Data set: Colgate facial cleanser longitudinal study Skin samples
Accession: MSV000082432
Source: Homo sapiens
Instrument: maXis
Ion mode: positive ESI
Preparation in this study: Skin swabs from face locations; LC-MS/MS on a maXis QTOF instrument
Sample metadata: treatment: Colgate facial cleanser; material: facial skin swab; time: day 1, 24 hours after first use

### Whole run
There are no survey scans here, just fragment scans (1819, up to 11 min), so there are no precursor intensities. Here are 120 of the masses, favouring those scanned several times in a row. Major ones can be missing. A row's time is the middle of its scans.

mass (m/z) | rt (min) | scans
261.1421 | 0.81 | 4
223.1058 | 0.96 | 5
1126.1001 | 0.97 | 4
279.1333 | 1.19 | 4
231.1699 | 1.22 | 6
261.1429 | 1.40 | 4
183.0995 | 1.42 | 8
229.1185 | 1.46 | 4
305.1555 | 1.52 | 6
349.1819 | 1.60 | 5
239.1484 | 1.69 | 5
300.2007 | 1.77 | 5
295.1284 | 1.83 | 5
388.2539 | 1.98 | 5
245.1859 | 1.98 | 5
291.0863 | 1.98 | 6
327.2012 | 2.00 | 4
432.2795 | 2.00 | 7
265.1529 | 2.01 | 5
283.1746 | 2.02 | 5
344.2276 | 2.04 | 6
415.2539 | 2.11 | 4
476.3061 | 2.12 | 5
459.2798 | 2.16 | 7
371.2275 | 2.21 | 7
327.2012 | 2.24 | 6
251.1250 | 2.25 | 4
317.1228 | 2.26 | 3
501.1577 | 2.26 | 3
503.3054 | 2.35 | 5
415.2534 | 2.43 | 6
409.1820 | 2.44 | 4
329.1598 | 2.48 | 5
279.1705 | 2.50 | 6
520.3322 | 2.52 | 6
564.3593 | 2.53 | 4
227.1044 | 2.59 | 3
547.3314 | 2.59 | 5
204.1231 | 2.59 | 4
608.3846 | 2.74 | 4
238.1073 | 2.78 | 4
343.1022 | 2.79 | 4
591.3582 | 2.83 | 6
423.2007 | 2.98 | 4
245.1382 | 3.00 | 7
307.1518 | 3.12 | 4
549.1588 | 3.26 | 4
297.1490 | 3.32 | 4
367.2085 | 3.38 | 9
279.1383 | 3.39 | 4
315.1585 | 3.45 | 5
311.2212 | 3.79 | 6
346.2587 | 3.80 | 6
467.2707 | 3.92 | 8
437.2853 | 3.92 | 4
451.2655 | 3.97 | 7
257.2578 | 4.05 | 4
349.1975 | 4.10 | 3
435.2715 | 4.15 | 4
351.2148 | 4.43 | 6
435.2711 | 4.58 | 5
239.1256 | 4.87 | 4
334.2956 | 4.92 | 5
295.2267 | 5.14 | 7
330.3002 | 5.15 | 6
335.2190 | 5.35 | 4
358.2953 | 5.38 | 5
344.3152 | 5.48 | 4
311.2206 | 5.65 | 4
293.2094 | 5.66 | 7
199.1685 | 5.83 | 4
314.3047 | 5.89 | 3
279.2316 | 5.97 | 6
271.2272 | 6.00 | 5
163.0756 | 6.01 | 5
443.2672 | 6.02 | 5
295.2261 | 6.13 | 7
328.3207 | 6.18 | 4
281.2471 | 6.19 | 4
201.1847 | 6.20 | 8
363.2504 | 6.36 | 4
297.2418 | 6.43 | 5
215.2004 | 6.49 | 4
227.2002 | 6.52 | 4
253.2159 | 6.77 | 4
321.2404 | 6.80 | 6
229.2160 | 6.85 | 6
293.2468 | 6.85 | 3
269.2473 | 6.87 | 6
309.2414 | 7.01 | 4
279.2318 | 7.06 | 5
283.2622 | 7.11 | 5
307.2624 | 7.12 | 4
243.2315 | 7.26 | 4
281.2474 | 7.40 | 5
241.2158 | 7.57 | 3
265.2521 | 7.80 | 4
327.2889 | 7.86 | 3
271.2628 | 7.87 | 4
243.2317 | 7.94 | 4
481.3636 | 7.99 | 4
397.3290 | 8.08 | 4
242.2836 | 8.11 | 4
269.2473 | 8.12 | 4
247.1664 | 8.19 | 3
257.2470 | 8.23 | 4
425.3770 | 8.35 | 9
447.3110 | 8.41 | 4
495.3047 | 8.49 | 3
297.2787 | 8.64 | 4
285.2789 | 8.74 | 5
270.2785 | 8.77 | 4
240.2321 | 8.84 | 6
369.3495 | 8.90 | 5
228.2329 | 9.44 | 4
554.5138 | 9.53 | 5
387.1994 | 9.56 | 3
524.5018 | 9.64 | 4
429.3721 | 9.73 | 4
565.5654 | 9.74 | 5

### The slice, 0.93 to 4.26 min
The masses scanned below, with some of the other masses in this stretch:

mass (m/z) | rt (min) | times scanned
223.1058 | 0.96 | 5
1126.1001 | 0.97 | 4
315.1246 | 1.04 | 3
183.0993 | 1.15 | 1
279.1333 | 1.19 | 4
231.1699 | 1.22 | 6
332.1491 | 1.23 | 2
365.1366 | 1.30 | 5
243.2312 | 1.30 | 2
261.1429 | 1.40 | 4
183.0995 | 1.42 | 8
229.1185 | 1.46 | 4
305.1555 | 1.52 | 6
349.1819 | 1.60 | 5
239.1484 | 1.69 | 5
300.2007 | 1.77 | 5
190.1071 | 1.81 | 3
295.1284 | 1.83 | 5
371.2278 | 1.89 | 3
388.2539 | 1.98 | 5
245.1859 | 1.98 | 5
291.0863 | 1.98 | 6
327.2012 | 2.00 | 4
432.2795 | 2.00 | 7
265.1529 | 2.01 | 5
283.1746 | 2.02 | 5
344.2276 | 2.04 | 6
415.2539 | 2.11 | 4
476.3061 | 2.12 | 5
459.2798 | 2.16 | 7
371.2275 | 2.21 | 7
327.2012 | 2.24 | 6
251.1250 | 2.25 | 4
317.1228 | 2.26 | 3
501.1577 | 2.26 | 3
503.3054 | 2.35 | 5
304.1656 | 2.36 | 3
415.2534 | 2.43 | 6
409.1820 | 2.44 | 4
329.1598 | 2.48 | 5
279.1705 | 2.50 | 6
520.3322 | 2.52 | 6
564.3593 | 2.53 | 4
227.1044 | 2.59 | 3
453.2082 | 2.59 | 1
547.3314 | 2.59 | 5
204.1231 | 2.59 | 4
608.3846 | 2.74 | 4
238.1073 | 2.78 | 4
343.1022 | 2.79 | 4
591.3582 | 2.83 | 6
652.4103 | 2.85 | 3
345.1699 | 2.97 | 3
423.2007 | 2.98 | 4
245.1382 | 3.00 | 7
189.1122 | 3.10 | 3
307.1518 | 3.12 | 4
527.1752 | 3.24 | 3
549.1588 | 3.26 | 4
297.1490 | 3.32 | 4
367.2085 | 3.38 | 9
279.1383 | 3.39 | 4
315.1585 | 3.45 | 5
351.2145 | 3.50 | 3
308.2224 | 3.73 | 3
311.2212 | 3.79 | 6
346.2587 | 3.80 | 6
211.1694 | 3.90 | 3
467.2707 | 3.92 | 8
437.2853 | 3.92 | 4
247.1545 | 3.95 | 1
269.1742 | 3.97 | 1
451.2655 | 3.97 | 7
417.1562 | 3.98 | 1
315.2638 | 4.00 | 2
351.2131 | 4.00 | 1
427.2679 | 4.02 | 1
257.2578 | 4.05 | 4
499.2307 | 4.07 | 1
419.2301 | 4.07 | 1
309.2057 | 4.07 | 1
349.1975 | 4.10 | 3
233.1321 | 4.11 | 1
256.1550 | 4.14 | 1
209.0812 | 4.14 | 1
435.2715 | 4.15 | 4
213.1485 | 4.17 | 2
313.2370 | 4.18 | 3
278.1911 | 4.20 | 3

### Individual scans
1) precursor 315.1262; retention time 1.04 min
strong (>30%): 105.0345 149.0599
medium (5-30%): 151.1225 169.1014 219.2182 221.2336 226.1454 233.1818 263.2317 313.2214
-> Ranked ion formulas (unconfirmed): C18H20ClN2O+ 0.23; C16H19N4OS+ 0.21. Low-mass fragments fit 169.1014 C13H13+.

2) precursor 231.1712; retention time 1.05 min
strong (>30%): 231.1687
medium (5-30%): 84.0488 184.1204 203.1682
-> Tentative composition C11H23N2O3+. A better scan would help confirm this.

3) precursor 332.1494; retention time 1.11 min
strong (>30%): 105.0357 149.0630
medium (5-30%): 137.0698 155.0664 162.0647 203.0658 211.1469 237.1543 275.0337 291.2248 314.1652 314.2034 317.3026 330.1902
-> Tentative composition C18H22NO5+. Much of the strong signal is not assigned to this ion.

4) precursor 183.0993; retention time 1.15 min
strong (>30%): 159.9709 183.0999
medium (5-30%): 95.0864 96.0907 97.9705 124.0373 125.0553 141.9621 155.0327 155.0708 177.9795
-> Reads as inorganic or metal-containing ion. A better scan would help confirm this. Estimated probability 0.78.

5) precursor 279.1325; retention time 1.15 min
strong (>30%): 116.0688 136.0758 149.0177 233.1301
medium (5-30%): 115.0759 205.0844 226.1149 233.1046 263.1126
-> Tentative composition C14H19N2O4+.

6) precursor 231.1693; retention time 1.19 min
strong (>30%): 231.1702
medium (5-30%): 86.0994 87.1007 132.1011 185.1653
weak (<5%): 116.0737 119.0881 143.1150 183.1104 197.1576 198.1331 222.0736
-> Ion C11H23N2O3+, likely [M+H]+ of C11H22N2O3; structure open.

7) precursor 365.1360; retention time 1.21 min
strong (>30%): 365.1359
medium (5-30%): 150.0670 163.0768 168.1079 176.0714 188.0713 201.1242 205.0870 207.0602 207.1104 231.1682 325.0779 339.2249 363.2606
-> Tentative composition C20H22NaO5+. This ion alone may not settle the call.

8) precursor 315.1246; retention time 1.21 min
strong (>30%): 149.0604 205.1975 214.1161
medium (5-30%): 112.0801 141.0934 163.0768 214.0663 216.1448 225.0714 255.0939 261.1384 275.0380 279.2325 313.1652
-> Tentative composition C18H19O5+. A better scan would help confirm this. Much of the strong signal is not assigned to this ion.

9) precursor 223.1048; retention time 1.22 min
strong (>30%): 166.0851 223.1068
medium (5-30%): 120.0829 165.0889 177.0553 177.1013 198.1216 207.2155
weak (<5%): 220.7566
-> Tentative composition C9H16N2NaO3+. Estimated probability 0.73.
Fragment ions: 165.0889 = C8H14NaO2+ (loss of CH2N2O); 166.0851 = C7H13NNaO2+ (loss of C2H3NO); 177.1013 = C8H14N2NaO+ (loss of CH2O2); 223.1068 = precursor

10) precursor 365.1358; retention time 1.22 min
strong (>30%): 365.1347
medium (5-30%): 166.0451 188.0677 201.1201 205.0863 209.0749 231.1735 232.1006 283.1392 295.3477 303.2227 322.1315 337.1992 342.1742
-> Tentative composition C20H22NaO5+. This ion alone may not settle the call.

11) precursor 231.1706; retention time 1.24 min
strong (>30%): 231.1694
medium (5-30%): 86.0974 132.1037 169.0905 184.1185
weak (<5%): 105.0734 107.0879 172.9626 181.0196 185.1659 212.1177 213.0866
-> Ion formula C11H23N2O3+; adduct and structure open. A better scan would help confirm this.

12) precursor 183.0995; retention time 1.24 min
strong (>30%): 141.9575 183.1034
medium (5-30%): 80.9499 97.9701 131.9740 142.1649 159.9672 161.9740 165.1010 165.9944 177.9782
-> Reads as inorganic or metal-containing ion. A better scan would help confirm this. Estimated probability 0.69.

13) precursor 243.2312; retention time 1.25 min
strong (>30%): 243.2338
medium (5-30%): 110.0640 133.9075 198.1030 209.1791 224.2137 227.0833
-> Tentative composition C15H31O2+.

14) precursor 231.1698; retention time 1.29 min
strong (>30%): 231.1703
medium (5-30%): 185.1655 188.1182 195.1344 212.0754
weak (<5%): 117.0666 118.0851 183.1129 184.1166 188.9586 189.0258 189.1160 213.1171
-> Ion C11H23N2O3+, likely [M+H]+ of C11H22N2O3; structure open.

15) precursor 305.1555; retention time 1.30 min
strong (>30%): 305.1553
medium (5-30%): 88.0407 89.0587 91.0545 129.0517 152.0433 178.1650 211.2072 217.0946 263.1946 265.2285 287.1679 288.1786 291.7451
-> Low-mass fragments fit 91.0545 C7H7+, 89.0587 C4H9O2+, 88.0407 C3H6NO2+. Often a marker: 91.0545 (benzyl or tropylium), 89.0587 (polyethylene glycol unit); isomers are possible.

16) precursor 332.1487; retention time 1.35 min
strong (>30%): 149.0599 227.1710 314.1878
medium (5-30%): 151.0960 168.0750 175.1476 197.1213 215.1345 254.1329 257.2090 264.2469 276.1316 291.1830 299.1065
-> Tentative composition C18H22NO5+. Much of the strong signal is not assigned to this ion.

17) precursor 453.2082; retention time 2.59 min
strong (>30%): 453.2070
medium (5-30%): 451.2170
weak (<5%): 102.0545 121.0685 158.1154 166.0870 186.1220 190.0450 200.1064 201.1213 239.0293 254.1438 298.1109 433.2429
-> Ion formula C18H38KO10+; adduct and structure open. This ion alone may not settle the call.

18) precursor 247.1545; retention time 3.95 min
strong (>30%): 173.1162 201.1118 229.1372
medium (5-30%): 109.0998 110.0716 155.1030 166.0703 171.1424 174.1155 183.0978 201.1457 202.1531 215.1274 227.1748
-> Ion formula C12H23O5+; adduct and structure open. A better scan would help confirm this.

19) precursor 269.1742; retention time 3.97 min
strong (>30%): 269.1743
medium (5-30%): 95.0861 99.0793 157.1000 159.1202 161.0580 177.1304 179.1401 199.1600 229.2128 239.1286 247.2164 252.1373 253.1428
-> Ion C15H25O4+, likely [M+H]+ of C15H24O4; structure open.

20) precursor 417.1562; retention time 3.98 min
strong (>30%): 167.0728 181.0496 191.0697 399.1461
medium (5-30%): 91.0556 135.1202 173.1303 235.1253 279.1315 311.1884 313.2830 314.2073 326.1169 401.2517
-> Ranked ion formulas (unconfirmed): C20H22FN4O5+ 0.69. The first would be C20H21FN4O5 as [M+H]+. Under C20H22FN4O5+: fragment formulas: 399.1461 C20H20FN4O4+, 279.1315 C18H16FN2+, 191.0697 C11H11O3+. Mass differences fit H2O to 399.1461.

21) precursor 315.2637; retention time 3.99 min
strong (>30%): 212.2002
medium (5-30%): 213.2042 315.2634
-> Tentatively 2-[3-(decanoylamino)propyl-dimethylazaniumyl]acetate, CCCCCCCCCC(=O)NCCC[N+](C)(C)CC(=O)[O-] (C17H34N2O3, [M+H]+). Estimated probability 0.54.
Fragment ions: 212.2002 = C13H26NO+; 315.2634 = precursor
Candidates for C17H34N2O3 [M+H]+, with the chance of each: 2-[3-(decanoylamino)propyl-dimethylazaniumyl]acetate, CCCCCCCCCC(=O)NCCC[N+](C)(C)CC(=O)[O-]: 54%; not listed: 46%

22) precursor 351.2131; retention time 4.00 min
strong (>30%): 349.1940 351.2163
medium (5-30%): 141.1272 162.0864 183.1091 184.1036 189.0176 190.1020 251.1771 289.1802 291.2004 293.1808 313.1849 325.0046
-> Tentative composition C20H31O5+. A better scan would help confirm this. Much of the strong signal is not assigned to this ion.

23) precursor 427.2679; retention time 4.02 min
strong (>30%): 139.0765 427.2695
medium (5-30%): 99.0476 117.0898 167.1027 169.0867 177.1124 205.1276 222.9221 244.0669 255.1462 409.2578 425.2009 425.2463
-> Mass differences fit H2O to 409.2578.

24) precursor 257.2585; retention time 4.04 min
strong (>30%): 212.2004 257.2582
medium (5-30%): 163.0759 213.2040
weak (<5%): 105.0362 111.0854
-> [M+H]+ of C15H32N2O, probably N-[3-(dimethylamino)propyl]decanamide, CCCCCCCCCC(=O)NCCCN(C)C. Estimated probability 0.70. Likely class: Fatty Acyls.
Fragment ions: 212.2004 = C13H26NO+ (loss of C2H7N); 257.2582 = precursor
Candidates for C15H32N2O [M+H]+, with the chance of each: N-[3-(dimethylamino)propyl]decanamide, CCCCCCCCCC(=O)NCCCN(C)C: 70%; not listed: 30%

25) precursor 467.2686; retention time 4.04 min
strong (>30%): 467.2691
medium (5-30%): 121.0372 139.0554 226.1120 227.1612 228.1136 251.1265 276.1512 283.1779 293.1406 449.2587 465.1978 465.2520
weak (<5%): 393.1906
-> Ranked ion formulas (unconfirmed): C23H39N4O4S+ 0.19. Mass differences fit H2O to 449.2587.

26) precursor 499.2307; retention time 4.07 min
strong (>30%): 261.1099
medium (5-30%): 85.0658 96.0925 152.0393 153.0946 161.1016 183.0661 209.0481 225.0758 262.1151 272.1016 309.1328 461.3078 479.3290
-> Tentative composition C26H36NaO8+. A better scan would help confirm this. Estimated probability 0.78.
Fragment ions: 85.0658 = C5H9O+; 183.0661 = C9H11O4+; 225.0758 = C11H13O5+; 261.1099 = C13H18NaO4+

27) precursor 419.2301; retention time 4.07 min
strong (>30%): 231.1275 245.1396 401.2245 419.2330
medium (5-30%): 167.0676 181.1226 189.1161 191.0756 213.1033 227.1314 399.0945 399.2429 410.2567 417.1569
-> Tentative composition C20H35O9+. A better scan would help confirm this. Much of the strong signal is not assigned to this ion.

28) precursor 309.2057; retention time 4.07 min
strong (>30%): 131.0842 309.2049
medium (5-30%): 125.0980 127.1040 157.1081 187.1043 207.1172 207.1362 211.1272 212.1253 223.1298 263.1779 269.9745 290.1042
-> Ion formula C18H29O4+; adduct and structure open. Much of the strong signal is not assigned to this ion.

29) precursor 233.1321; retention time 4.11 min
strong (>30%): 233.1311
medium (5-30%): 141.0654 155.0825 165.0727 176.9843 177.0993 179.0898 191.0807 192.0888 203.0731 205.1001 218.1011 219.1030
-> Ion formula C18H17+; adduct and structure open. A better scan would help confirm this.

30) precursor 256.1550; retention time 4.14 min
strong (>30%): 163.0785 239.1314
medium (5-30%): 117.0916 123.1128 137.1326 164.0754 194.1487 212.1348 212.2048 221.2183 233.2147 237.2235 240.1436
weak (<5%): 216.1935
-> Tentative composition C13H22NO4+. A better scan would help confirm this. Much of the strong signal is not assigned to this ion.

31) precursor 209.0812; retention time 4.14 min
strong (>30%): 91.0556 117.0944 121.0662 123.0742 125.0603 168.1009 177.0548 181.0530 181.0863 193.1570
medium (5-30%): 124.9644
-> Ranked ion formulas (unconfirmed): C11H13O4+ 0.75. Under C11H13O4+: assigned product ions: 181.0863 C10H13O3+, 177.0548 C10H9O3+, 125.0603 C7H9O2+, 121.0662 C8H9O+, 91.0556 C7H7+. Mass differences fit CO to 181.0863, CH4O to 177.0548.

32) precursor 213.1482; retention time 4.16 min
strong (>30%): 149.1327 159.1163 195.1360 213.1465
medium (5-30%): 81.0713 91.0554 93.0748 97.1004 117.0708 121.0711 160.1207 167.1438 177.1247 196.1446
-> Ion C12H21O3+, likely [M+H]+ of C12H20O3; structure open. Estimated probability 0.80.
Fragment ions: 81.0713 = C6H9+; 91.0554 = C7H7+; 97.1004 = C7H13+; 117.0708 = C9H9+; 149.1327 = C11H17+ (loss of CH2O2 + H2O); 159.1163 = C12H15+ (loss of 3 H2O); 167.1438 = C11H19O+ (loss of CH2O2); 213.1465 = precursor
Candidates, with the chance of each: Dodecanedioic acid, O=C(O)CCCCCCCCCCC(=O)O as [M+H-H2O]+: 17%; oxacyclotridecane-2,9-dione, O=C1CCCCCCC(=O)OCCCC1 as [M+H]+: 5%; not listed: 78%

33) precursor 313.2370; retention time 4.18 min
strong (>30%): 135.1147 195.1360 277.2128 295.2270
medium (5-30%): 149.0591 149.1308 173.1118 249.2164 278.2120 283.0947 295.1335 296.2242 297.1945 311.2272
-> Tentative composition C18H33O4+. Much of the strong signal is not assigned to this ion.

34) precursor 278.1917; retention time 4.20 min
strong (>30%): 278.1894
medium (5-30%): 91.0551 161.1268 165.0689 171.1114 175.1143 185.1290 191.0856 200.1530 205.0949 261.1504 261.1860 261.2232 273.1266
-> Ion formula C20H24N+; adduct and structure open. A better scan would help confirm this.

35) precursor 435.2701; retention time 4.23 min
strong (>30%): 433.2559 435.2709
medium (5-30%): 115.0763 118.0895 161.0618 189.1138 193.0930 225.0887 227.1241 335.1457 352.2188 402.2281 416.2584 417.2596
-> Tentative composition C25H39O6+. A better scan would help confirm this.

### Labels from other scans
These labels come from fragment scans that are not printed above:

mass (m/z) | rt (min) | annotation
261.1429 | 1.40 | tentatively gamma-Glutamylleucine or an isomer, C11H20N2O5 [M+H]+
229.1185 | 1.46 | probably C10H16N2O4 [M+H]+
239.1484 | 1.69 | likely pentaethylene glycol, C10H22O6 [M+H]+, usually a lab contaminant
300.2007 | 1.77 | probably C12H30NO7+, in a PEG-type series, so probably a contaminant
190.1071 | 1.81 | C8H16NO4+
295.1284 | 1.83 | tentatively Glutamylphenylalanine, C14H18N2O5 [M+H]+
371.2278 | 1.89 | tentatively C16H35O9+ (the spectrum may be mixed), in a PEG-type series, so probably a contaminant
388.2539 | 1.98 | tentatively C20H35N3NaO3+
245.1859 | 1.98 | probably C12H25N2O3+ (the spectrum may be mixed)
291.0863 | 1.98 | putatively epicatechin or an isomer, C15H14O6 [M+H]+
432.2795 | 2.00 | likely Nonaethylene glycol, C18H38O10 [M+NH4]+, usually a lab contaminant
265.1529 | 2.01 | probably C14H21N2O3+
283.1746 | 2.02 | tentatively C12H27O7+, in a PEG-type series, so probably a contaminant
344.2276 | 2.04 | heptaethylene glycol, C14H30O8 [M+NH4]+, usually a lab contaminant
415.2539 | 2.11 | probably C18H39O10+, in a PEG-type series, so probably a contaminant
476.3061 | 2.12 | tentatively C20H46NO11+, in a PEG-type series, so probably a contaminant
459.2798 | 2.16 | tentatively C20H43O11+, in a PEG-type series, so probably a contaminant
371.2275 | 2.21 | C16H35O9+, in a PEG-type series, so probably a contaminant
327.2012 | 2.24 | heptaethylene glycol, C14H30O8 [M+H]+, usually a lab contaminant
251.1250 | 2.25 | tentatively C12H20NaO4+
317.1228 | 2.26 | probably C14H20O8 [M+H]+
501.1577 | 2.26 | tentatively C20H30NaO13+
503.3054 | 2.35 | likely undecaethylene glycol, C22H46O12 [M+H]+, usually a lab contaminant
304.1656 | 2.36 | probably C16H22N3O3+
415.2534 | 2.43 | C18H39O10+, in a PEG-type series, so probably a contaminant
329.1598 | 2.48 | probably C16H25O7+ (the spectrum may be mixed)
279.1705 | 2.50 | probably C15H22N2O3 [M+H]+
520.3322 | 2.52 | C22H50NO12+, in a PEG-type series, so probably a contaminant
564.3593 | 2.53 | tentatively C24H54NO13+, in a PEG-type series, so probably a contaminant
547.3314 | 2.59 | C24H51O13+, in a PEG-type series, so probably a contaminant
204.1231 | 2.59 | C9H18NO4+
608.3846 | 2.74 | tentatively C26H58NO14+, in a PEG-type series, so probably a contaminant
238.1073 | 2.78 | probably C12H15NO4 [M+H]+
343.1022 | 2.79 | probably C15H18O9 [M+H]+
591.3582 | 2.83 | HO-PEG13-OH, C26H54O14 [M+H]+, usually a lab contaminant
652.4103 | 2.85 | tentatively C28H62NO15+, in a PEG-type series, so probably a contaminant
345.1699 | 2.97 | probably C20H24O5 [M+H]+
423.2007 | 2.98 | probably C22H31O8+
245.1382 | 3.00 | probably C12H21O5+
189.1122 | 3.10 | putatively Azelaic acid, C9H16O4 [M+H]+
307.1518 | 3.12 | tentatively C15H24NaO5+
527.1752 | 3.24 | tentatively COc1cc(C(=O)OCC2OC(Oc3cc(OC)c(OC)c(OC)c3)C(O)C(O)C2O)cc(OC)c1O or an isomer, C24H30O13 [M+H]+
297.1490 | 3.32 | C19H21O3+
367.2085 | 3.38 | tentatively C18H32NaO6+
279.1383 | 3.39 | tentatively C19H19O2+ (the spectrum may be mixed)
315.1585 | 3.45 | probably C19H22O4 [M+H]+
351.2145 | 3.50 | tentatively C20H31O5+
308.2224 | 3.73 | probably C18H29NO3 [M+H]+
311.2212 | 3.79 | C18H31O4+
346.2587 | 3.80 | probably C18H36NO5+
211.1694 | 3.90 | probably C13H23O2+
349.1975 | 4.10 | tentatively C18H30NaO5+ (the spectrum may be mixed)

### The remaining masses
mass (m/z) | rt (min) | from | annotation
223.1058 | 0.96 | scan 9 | tentatively C9H16N2NaO3+
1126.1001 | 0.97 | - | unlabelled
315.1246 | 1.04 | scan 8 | tentatively C18H19O5+ (the spectrum may be mixed)
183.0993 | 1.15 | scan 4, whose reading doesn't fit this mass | unlabelled
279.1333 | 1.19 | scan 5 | tentatively C14H19N2O4+
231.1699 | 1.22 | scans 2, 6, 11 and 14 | probably C11H22N2O3 [M+H]+
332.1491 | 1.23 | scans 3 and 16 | tentatively C18H22NO5+ (the spectrum may be mixed)
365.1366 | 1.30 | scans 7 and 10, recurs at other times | tentatively C20H22NaO5+ (perhaps background, or a peak's tail)
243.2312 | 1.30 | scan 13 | tentatively C15H31O2+
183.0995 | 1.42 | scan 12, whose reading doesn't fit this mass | unlabelled
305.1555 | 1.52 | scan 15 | unlabelled
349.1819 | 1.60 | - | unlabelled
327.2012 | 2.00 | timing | probably [M+H]+ of the molecule that gives 344.2276 (heptaethylene glycol), usually a lab contaminant
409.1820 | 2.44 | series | probably a PEG-type polymer or detergent, one of a series with steps of C2H4O
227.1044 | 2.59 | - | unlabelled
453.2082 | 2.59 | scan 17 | probably C18H38KO10+, in a PEG-type series, so probably a contaminant
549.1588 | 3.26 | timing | probably [M+Na]+ of the molecule that gives 527.1752 (C24H30O13)
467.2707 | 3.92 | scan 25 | unlabelled
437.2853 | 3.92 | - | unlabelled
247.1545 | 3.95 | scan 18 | probably C12H23O5+
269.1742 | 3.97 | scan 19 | probably C15H24O4 [M+H]+
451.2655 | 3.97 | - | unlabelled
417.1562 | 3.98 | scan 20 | unlabelled
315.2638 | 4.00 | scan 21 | tentatively 2-[3-(decanoylamino)propyl-dimethylazaniumyl]acetate, C17H34N2O3 [M+H]+, usually a lab contaminant
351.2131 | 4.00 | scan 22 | tentatively C20H31O5+ (the spectrum may be mixed)
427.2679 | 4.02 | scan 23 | unlabelled
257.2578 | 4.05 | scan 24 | likely N-[3-(dimethylamino)propyl]decanamide, C15H32N2O [M+H]+, usually a lab contaminant
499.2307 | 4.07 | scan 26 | tentatively C26H36NaO8+
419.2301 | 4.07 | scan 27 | tentatively C20H35O9+ (the spectrum may be mixed)
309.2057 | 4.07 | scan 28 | probably C18H29O4+ (the spectrum may be mixed)
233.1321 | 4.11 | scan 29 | probably C18H17+
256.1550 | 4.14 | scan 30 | tentatively C13H22NO4+ (the spectrum may be mixed)
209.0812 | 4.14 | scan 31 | unlabelled
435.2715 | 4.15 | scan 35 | tentatively C25H39O6+
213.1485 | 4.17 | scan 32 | probably C12H20O3 [M+H]+
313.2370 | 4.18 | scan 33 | tentatively C18H33O4+ (the spectrum may be mixed)
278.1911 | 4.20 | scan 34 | probably C20H24N+

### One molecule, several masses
- At 2.04 min, 2 masses probably come from one molecule, heptaethylene glycol (C14H30O8), usually a lab contaminant: 344.2276 [M+NH4]+ and 327.2012 [M+H]+.
- At 3.24 min, 2 masses probably come from one molecule, tentatively COc1cc(C(=O)OCC2OC(Oc3cc(OC)c(OC)c(OC)c3)C(O)C(O)C2O)cc(OC)c1O or an isomer (C24H30O13): 527.1752 [M+H]+ and 549.1588 [M+Na]+.